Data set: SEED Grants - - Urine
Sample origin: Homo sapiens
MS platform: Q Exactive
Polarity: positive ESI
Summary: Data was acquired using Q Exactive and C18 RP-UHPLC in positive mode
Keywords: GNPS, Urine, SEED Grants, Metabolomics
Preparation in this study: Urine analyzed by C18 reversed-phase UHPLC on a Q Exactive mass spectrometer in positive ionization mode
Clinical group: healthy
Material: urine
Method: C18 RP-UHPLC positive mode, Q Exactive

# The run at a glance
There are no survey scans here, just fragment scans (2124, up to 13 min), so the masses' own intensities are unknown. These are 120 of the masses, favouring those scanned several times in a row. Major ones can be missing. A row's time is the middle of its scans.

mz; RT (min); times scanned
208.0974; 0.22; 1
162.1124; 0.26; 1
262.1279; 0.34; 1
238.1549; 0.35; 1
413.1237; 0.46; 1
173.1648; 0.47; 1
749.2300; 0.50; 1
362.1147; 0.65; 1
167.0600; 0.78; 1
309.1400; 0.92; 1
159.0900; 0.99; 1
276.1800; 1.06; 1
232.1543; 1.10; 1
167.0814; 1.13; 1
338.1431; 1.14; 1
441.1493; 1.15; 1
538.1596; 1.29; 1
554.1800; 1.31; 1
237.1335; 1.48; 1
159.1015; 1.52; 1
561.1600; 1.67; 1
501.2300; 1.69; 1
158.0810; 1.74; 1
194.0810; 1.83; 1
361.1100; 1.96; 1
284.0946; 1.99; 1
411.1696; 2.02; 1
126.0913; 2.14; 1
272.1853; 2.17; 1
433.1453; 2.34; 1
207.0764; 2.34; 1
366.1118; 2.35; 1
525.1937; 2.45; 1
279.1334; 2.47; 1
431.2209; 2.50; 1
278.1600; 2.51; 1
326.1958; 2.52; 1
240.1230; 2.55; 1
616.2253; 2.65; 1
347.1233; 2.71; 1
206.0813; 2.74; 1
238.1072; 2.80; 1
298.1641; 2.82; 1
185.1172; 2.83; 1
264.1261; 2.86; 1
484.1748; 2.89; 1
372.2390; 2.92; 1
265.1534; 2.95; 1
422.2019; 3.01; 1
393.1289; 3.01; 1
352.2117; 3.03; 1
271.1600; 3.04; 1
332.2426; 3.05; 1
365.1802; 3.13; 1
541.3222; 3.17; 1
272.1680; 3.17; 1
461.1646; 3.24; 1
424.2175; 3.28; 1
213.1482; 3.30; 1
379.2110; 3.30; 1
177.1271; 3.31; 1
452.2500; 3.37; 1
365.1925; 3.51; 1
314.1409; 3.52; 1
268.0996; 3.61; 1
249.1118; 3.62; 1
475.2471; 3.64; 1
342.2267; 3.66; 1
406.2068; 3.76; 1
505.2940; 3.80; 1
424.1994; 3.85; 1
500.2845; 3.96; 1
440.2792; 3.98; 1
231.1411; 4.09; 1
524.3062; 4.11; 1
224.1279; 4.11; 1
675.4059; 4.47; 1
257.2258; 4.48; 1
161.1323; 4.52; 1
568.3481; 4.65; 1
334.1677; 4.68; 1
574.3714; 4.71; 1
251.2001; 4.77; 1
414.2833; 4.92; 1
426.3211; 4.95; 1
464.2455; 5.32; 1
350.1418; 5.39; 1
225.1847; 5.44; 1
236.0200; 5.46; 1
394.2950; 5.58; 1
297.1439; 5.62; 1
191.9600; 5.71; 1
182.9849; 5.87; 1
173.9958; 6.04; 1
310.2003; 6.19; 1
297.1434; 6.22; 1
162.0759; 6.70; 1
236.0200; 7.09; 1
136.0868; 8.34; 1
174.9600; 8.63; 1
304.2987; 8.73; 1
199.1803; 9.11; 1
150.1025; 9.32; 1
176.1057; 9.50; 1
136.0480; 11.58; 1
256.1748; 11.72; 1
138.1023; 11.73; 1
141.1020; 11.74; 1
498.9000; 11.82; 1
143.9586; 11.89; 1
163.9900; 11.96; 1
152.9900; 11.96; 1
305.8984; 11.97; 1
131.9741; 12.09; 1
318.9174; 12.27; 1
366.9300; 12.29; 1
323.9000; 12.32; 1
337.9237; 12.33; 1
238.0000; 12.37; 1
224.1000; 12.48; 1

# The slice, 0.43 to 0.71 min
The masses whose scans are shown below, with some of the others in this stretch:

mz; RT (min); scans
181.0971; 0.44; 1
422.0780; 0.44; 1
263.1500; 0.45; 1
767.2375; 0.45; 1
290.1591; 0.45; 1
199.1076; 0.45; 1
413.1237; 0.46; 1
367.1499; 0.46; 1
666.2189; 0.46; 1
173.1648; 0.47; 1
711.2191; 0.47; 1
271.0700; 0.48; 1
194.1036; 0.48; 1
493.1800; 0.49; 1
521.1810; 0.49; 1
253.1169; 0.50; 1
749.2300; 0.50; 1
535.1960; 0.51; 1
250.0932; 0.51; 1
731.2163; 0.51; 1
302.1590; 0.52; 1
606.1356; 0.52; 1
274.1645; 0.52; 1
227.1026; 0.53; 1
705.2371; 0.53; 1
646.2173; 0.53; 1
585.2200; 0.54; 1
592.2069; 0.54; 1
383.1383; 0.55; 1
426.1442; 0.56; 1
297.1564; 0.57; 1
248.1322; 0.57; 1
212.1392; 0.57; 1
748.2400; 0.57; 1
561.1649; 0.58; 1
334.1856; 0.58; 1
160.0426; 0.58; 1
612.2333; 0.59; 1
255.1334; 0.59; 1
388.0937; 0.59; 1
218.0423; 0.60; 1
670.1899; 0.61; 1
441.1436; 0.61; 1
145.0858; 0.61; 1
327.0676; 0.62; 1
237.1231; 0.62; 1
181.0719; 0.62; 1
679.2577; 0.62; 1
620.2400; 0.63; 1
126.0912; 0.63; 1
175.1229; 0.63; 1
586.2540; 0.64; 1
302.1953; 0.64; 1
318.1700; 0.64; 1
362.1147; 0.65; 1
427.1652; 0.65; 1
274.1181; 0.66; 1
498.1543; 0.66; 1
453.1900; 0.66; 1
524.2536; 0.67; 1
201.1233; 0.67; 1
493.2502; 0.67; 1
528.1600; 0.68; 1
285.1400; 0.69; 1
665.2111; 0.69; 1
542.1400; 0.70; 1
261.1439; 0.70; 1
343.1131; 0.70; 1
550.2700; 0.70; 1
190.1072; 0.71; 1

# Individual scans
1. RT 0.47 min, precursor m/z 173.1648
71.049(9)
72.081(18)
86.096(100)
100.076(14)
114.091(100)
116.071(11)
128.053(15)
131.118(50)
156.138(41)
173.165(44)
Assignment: C9H21N2O+; most likely C9H20N2O as [M+H]+. No structure assigned. Confidence 0.97. Likely class: Carboximidic acids and derivatives.
Structure candidates for C9H20N2O [M+H]+, most likely first: N-(5-aminopentyl)butanamide, CCCC(=O)NCCCCCN (in silico), p=0.10 | N-(5-aminopentyl)-2-methylpropanamide, CC(C)C(=O)NCCCCCN, p=0.09 | something else, p=0.81
Peak assignments: 71.049: C4H7O+ | 72.081: C4H10N+ | 86.096: C5H12N+ (C4H9NO lost) | 100.076: C5H10NO+ (C4H11N lost) | 114.091: C6H12NO+ (C3H9N lost) | 131.118: C6H15N2O+ (C3H6 lost) | 156.138: C9H18NO+ (NH3 lost) | 173.165: C9H21N2O+ precursor

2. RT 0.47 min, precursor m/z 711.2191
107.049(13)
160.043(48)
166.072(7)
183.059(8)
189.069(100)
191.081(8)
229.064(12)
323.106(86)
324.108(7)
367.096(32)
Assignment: Level 4: C27H42N4O14S2 | [M+H]+.
Peak assignments: 107.049: C7H7O+ | 160.043: C6H10NO2S+ | 166.072: C6H16NS2+ | 183.059: C8H11N2OS+ | 191.081: C10H11N2O2+

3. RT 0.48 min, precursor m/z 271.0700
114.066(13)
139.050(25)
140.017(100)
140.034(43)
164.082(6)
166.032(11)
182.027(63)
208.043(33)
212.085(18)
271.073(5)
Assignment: Low-mass fragments fit 140.034 C6H6NO3+, 139.050 C6H7N2O2+. No formula scored well. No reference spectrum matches.

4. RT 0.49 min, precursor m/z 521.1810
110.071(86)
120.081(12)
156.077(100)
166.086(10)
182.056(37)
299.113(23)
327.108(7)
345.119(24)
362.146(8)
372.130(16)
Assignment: C22H29N6O7S+; most likely C22H28N6O7S as [M+H]+. No structure assigned. Confidence 0.80.
Peak assignments: 110.071: C5H8N3+ | 120.081: C8H10N+ | 156.077: C6H10N3O2+ | 166.086: C9H12NO2+ | 182.056: C7H8N3O3+ | 362.146: C16H20N5O5+ | 372.130: C17H18N5O5+

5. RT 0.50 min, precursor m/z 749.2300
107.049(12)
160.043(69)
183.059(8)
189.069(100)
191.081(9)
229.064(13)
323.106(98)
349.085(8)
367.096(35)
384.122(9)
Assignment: Candidate ion formulas, none certain: C27H45N2O20S+, score 0.49; C24H49N2O20S2+, score 0.48. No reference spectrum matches.

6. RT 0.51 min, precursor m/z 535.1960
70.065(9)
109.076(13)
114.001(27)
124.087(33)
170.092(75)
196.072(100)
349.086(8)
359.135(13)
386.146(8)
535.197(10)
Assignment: Low-mass fragments fit 109.076 C6H9N2+, 70.065 C4H8N+. Candidate ion formulas, none certain: C23H31N6O7S+, score 0.28. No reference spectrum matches.

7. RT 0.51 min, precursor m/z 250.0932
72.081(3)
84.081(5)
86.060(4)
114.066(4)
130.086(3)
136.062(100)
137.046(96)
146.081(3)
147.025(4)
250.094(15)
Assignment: C10H12N5O3+; most likely C10H11N5O3 as [M+H]+. No structure assigned. Confidence 0.85.
Structure candidates for C10H11N5O3 [M+H]+, most likely first: Nc1ncnc2c1ncn2C1OC(CO)C2OC21, p=0.11 | Nc1ncnc2c1ncn2C1C=C(O)C(CO)O1 (in silico), p=0.07 | Nc1ncnc2c1ncn2C1OC(CO)=CC1O, p=0.06 | 2-(6-aminopurin-9-yl)-5-methylideneoxolane-3,4-diol, C=C1OC(n2cnc3c(N)ncnc32)C(O)C1O, p=0.03 | something else, p=0.73
Peak assignments: 86.060: C4H8NO+ | 136.062: C5H6N5+ | 137.046: C5H5N4O+ | 250.094: C10H12N5O3+ precursor

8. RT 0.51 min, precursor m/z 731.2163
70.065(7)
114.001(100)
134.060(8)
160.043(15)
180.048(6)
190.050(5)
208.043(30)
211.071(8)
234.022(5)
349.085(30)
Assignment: The ion is C32H39N6O10S2+. Confidence 1.00. Likely class: Peptidomimetics.
Peak assignments: 70.065: C4H8N+ | 114.001: C4H4NOS+ | 134.060: C8H8NO+ | 160.043: C6H10NO2S+ | 180.048: C9H10NOS+ | 190.050: C10H8NO3+ | 208.043: C10H10NO2S+ | 211.071: C9H11N2O4+

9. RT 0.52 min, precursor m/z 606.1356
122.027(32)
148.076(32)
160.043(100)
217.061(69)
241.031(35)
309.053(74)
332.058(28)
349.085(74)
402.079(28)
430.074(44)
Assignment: C22H32N5O9S3+; most likely C22H31N5O9S3 as [M+H]+. No structure assigned. Confidence 0.92. Likely class: Carboxylic acids and derivatives.
Structure candidates for C22H31N5O9S3 [M+H]+, most likely first: CC1(C)SC(C(NC(=O)C(N)c2ccc(O)cc2)C(=O)NC(CSSCC(N)C(=O)O)C(=O)O)NC1C(=O)O (in silico), p=0.21 | something else, p=0.79
Peak assignments: 122.027: C3H8NO2S+ | 148.076: C9H10NO+ | 160.043: C6H10NO2S+ | 402.079: C15H20N3O6S2+

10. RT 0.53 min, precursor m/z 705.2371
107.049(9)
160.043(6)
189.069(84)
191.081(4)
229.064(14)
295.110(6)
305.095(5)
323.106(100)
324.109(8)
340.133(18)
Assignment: Tentative composition C31H41N6O9S2+. Confidence 0.90. Likely class: Carboxylic acids and derivatives.
Peak assignments: 107.049: C7H7O+ | 160.043: C6H10NO2S+ | 191.081: C10H11N2O2+

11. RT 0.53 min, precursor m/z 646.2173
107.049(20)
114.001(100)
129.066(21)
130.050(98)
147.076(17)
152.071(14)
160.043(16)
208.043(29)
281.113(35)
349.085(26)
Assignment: Low-mass fragments fit 152.071 C8H10NO2+, 147.076 C5H11N2O3+, 130.050 C5H8NO3+, 129.066 C5H9N2O2+. No formula scored well. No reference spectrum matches.

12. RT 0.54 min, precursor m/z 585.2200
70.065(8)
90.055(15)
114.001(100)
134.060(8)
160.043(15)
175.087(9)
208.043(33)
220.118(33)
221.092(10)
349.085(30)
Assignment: Low-mass fragments fit 90.055 C3H8NO2+, 70.065 C4H8N+. No formula scored well. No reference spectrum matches.

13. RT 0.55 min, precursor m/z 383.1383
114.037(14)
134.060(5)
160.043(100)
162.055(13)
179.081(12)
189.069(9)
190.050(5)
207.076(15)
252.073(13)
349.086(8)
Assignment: [M+NH4]+ of C16H19N3O5S; a weak lead is Amoxicillin, CC1(C)SC2C(NC(=O)C(N)c3ccc(O)cc3)C(=O)N2C1C(=O)O or something close to it. Confidence 0.63.
Peak assignments: 114.037: C5H8NS+ | 134.060: C8H8NO+ | 160.043: C6H10NO2S+ | 162.055: C9H8NO2+ | 179.081: C9H11N2O2+ | 190.050: C10H8NO3+ | 207.076: C10H11N2O3+ | 252.073: C15H12N2S+•

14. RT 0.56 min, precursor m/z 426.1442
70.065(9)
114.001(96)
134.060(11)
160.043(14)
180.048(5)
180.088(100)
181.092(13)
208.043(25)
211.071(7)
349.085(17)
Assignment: Tentative composition C17H24N5O6S+. Confidence 0.82.
Peak assignments: 70.065: C4H8N+ | 114.001: C4H4NOS+ | 134.060: C8H8NO+ | 160.043: C6H10NO2S+ | 180.048: C9H10NOS+ | 180.088: C7H10N5O+ | 208.043: C10H10NO2S+ | 211.071: C9H11N2O4+ | 349.085: C16H17N2O5S+ (CH7N3O lost)

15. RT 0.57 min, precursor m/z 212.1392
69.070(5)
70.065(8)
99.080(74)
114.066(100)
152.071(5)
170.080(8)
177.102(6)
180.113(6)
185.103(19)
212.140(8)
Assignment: The ion is C10H18N3O2+. Confidence 0.99.
Peak assignments: 69.070: C5H9+ | 70.065: C4H8N+ | 99.080: C6H11O+ | 114.066: C4H8N3O+ (C6H10O lost) | 152.071: C8H10NO2+ (C2H8N2 lost) | 177.102: C10H13N2O+ (H2O + NH3 lost) | 180.113: C9H14N3O+ (CH4O lost) | 212.140: C10H18N3O2+ precursor

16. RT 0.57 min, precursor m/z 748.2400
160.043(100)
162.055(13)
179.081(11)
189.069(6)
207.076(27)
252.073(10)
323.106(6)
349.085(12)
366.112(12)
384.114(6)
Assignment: Appears at about the same time as scan 13, and together they fit one molecule, C16H19N3O5S, as [M+NH4]+ there and [2M+NH4]+ here. That would make the ion C32H42N7O10S2+.
Structure candidates for C32H38N6O10S2 [M+NH4]+, most likely first: CC1(C)SC(C(NC(=O)C(N)c2ccc(O)cc2)C(=O)NC(C(=O)NC2C(=O)N3C2SC(C)(C)C3C(=O)O)c2ccc(O)cc2)NC1C(=O)O, p=0.38 | CC1(C)SC(C(NC(=O)C(N)c2ccc(O)cc2)C(=O)N(C(C(N)=O)c2ccc(O)cc2)C2C(=O)N3C2SC(C)(C)C3C(=O)O)NC1C(=O)O, p=0.03 | something else, p=0.59
Peak assignments: 160.043: C6H10NO2S+ | 179.081: C9H11N2O2+ | 207.076: C10H11N2O3+

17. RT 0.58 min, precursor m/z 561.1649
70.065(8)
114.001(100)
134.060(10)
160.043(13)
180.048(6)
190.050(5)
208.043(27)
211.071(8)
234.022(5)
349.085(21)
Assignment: Tentative composition C25H29N4O9S+. Confidence 0.67. Likely class: Peptidomimetics.
Structure candidates for C25H28N4O9S [M+H]+, most likely first: CC1(C)SC2C(NC(=O)C(Nc3c(O)ccc(O)c3C(=O)NCCO)c3ccc(O)cc3)C(=O)N2C1C(=O)O, p=0.07 | CC1(C)SC2C(NC(=O)C(Nc3cc(O)c(C(=O)NCCO)cc3O)c3ccc(O)cc3)C(=O)N2C1C(=O)O, p=0.07 | something else, p=0.86
Peak assignments: 70.065: C4H8N+ | 114.001: C4H4NOS+ | 134.060: C8H8NO+ | 160.043: C6H10NO2S+ | 180.048: C9H10NOS+ | 190.050: C10H8NO3+ | 208.043: C10H10NO2S+ | 211.071: C9H11N2O4+ | 234.022: C11H8NO3S+

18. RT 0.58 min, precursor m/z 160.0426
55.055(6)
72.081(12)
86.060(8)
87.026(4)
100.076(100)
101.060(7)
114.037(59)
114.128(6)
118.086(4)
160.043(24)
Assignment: The ion is C6H10NO2S+. Confidence 1.00.
Peak assignments: 55.055: C4H7+ | 72.081: C4H10N+ (C2O2S lost) | 86.060: C4H8NO+ (C2H2OS lost) | 87.026: C4H7S+ (C2H3NO2 lost) | 100.076: C5H10NO+ (COS lost) | 101.060: C5H9O2+ (CHNS lost) | 114.037: C5H8NS+ (CH2O2 lost) | 160.043: C6H10NO2S+ precursor

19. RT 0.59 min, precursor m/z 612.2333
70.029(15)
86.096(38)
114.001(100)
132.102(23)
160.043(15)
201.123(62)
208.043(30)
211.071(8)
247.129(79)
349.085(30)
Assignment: Low-mass fragments fit 86.096 C5H12N+, 70.029 C3H4NO+. Possible markers: 86.096 (leucine or isoleucine immonium). No formula scored well. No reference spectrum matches.

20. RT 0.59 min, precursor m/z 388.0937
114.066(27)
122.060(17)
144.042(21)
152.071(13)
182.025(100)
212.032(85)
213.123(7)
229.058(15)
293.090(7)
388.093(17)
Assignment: Elutes with scan 13, and the two masses fit one molecule, C16H19N3O5S, as [M+NH4]+ there and [M+Na]+ here. Formula C16H19N3O5S, ion [M+Na]+. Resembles Amoxicillin (NC(C(=O)NC1C(=O)N2C1SC(C)(C)C2C(=O)O)c1ccc(O)cc1) but not peak for peak; possibly an isomer. (Organoheterocyclic compounds > Lactams).
Peak assignments: 122.060: C7H8NO+ | 144.042: C7H7NNaO+ | 212.032: C10H7NNaO3+ | 229.058: C10H10N2NaO3+ | 293.090: C15H14N2NaO3+ (CH5NO2S lost) | 388.093: C16H19N3NaO5S+ precursor

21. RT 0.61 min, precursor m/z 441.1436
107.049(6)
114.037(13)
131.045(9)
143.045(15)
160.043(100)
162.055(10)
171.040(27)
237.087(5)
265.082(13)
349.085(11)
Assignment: Tentative composition C18H25N4O7S+. Confidence 0.89.
Structure candidates, most likely first: CC1(C)SC(C(NC(=O)C(N)c2ccc(O)cc2)C(=O)NCC(=O)O)NC1C(=O)O as [M+H]+ (in silico), p=0.06 | CC1(C)SC2C(NC(=O)C(NCC(=O)O)c3ccc(O)cc3)C(=O)N2C1C(=O)O as [M+NH4]+ (in silico), p=0.05 | CC1(C)SC2C(NC(=O)C(NC(=O)CO)c3ccc(O)cc3)C(=O)N2C1C(=O)O as [M+NH4]+ (in silico), p=0.03 | something else, p=0.86
Peak assignments: 107.049: C7H7O+ | 114.037: C5H8NS+ | 131.045: C4H7N2O3+ | 143.045: C5H7N2O3+ | 160.043: C6H10NO2S+ | 162.055: C9H8NO2+ | 171.040: C6H7N2O4+ | 237.087: C11H13N2O4+ | 265.082: C12H13N2O5+ | 349.085: C16H17N2O5S+ (C2H8N2O2 lost)

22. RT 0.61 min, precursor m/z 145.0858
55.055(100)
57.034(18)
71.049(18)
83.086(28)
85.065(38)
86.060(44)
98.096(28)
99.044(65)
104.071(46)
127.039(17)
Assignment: The ion is C7H13O3+. Confidence 1.00.
Peak assignments: 55.055: C4H7+ (C3H6O3 lost) | 57.034: C3H5O+ (C4H8O2 lost) | 71.049: C4H7O+ (C3H6O2 lost) | 83.086: C6H11+ (CH2O3 lost) | 85.065: C5H9O+ (C2H4O2 lost) | 99.044: C5H7O2+ (C2H6O lost)

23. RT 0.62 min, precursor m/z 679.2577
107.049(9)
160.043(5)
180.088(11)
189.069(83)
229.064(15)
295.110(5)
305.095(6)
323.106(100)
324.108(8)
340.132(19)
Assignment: The ion is C30H43N6O8S2+. Confidence 0.90. Likely class: Carboxylic acids and derivatives.
Peak assignments: 107.049: C7H7O+ | 160.043: C6H10NO2S+

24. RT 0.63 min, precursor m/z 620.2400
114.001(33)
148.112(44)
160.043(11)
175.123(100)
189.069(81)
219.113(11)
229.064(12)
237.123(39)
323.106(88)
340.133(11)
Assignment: Low-mass fragments fit 148.112 C10H14N+. No formula scored well. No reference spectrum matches.

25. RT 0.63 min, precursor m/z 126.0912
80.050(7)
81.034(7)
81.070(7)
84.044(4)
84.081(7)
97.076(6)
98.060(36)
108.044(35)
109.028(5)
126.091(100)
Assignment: The ion is C7H12NO+. May be an in-source fragment. Confidence 0.99.
Peak assignments: 80.050: C5H6N+ (C2H6O lost) | 81.034: C5H5O+ (C2H7N lost) | 81.070: C6H9+ (CH3NO lost) | 84.044: C4H6NO+ (C3H6 lost) | 84.081: C5H10N+ (C2H2O lost) | 98.060: C5H8NO+ (C2H4 lost) | 126.091: C7H12NO+ precursor

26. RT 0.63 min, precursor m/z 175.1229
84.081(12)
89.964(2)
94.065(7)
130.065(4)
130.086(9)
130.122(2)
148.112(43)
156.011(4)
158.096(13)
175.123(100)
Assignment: The ion is C11H15N2+. May be an in-source fragment. Confidence 1.00.
Peak assignments: 84.081: C5H10N+ (C6H5N lost) | 94.065: C6H8N+ (C5H7N lost) | 130.065: C9H8N+ (C2H7N lost) | 148.112: C10H14N+ (HCN lost) | 158.096: C11H12N+ (NH3 lost) | 175.123: C11H15N2+ precursor

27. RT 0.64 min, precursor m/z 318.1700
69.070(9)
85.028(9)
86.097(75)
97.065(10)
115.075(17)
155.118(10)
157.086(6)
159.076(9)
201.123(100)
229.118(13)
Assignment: Tentative composition C18H24NO4+.

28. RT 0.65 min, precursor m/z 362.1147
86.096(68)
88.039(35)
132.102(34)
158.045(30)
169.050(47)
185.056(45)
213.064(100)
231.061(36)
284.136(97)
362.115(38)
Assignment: Low-mass fragments fit 88.039 C3H6NO2+, 86.096 C5H12N+. Possible markers: 86.096 (leucine or isoleucine immonium). No formula scored well. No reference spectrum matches.

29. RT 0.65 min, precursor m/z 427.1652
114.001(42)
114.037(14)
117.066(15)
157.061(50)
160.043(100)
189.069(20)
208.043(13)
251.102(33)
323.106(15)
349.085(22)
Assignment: Low-mass fragments fit 157.061 C6H9N2O3+, 117.066 C4H9N2O2+. No formula scored well. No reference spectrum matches.

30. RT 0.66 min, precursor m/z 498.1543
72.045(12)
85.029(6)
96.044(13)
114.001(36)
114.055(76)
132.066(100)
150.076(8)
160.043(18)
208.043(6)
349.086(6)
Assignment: Low-mass fragments fit 132.066 C5H10NO3+, 114.055 C5H8NO2+, 96.044 C5H6NO+, 85.029 C4H5O2+, 72.045 C3H6NO+. Candidate ion formulas, none certain: C21H28N3O9S+, score 0.11. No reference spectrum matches.

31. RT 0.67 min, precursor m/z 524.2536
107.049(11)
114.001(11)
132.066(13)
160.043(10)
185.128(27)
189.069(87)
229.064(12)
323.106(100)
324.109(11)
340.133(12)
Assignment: Low-mass fragments fit 132.066 C5H10NO3+. No formula scored well. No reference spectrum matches.

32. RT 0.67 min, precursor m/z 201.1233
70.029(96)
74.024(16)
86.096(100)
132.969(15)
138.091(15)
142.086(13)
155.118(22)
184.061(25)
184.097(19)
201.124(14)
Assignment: Tentative composition C9H17N2O3+. Confidence 0.78.
Peak assignments: 70.029: C3H4NO+ | 74.024: C2H4NO2+ | 86.096: C5H12N+ | 138.091: C8H12NO+ (CH5NO2 lost) | 142.086: C7H12NO2+ (C2H5NO lost) | 155.118: C8H15N2O+ (CH2O2 lost) | 184.097: C9H14NO3+ (NH3 lost) | 201.124: C9H17N2O3+ precursor

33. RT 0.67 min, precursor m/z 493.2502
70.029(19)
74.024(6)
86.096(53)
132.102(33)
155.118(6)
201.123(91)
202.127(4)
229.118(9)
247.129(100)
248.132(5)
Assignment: C20H37N4O10+; most likely C10H18N2O5 as [2M+H]+. No structure assigned. This ion alone may not settle the call. Confidence 0.91.
Peak assignments: 70.029: C3H4NO+ | 74.024: C2H4NO2+ | 86.096: C5H12N+ | 132.102: C6H14NO2+ | 155.118: C8H15N2O+ | 201.123: C9H17N2O3+ | 229.118: C10H17N2O4+ | 247.129: C10H19N2O5+

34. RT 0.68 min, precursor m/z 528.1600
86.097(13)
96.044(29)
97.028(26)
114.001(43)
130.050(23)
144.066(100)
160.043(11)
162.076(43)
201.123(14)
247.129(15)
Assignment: Low-mass fragments fit 144.066 C6H10NO3+, 130.050 C5H8NO3+, 97.028 C5H5O2+, 86.097 C5H12N+. No formula scored well. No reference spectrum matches.

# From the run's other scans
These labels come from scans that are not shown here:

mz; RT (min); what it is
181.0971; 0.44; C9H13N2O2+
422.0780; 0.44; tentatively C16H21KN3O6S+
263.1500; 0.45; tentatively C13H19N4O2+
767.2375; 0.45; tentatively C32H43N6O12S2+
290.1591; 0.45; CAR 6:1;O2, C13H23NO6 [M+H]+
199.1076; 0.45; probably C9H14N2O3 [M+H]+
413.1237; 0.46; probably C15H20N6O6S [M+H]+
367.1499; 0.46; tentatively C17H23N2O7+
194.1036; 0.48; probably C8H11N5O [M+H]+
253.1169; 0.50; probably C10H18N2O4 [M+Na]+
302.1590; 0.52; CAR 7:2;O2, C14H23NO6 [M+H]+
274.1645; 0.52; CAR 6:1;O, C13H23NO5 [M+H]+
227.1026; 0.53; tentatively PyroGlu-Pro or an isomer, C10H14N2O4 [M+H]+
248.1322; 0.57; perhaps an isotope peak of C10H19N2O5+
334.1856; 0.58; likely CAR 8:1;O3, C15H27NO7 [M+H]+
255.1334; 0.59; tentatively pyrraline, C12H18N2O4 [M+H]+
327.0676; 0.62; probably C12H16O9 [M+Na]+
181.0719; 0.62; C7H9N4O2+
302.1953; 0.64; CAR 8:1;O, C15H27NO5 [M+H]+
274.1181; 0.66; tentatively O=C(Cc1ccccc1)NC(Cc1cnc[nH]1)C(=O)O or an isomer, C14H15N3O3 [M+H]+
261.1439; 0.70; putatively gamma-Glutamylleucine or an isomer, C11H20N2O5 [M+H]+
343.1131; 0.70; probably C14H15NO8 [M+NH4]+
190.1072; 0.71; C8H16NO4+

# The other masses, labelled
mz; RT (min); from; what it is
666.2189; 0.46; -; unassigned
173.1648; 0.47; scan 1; probably C9H20N2O [M+H]+
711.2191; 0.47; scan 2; probably C27H42N4O14S2 [M+H]+
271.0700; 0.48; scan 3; unassigned
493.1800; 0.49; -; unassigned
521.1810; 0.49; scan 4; probably C22H28N6O7S [M+H]+
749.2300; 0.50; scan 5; unassigned
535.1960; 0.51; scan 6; unassigned
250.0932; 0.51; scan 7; probably C10H11N5O3 [M+H]+
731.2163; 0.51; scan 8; C32H39N6O10S2+
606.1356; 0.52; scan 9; probably C22H31N5O9S3 [M+H]+
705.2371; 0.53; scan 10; tentatively C31H41N6O9S2+
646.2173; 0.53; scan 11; unassigned
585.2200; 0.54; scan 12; unassigned
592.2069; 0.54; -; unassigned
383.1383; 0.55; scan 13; tentatively Amoxicillin or an isomer, C16H19N3O5S [M+NH4]+
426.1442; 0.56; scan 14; tentatively C17H24N5O6S+
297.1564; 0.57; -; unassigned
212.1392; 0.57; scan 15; C10H18N3O2+
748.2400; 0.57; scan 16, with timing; probably [2M+NH4]+ of the molecule that gives 383.1383 (tentatively Amoxicillin or an isomer)
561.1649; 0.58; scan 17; tentatively C25H29N4O9S+
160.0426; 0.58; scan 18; C6H10NO2S+
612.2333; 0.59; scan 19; unassigned
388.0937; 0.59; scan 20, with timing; probably [M+Na]+ of the molecule that gives 383.1383 (tentatively Amoxicillin or an isomer)
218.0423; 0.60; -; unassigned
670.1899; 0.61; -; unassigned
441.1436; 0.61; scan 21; tentatively C18H25N4O7S+
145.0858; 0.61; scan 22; C7H13O3+
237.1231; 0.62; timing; probably [M+H-H2O]+ of the molecule that gives 255.1334 (tentatively pyrraline)
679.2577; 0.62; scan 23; C30H43N6O8S2+
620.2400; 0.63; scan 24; unassigned
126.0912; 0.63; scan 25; C7H12NO+
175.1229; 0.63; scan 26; C11H15N2+
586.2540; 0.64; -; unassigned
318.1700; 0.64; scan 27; tentatively C18H24NO4+
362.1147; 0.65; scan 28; unassigned
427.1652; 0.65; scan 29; unassigned
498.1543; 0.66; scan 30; unassigned
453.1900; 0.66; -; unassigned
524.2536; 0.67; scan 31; unassigned
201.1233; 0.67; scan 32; tentatively C9H17N2O3+
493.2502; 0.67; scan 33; probably C10H18N2O5 [2M+H]+
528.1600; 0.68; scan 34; unassigned
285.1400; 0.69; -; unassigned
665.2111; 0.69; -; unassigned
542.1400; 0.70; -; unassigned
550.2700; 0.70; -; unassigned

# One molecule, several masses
- At 0.55 min, 3 masses probably come from one molecule, tentatively Amoxicillin or an isomer (C16H19N3O5S): 383.1383 [M+NH4]+, 388.0937 [M+Na]+ and 748.2400 [2M+NH4]+.
- At 0.59 min, 2 masses probably come from one molecule, tentatively pyrraline (C12H18N2O4): 255.1334 [M+H]+ and 237.1231 [M+H-H2O]+.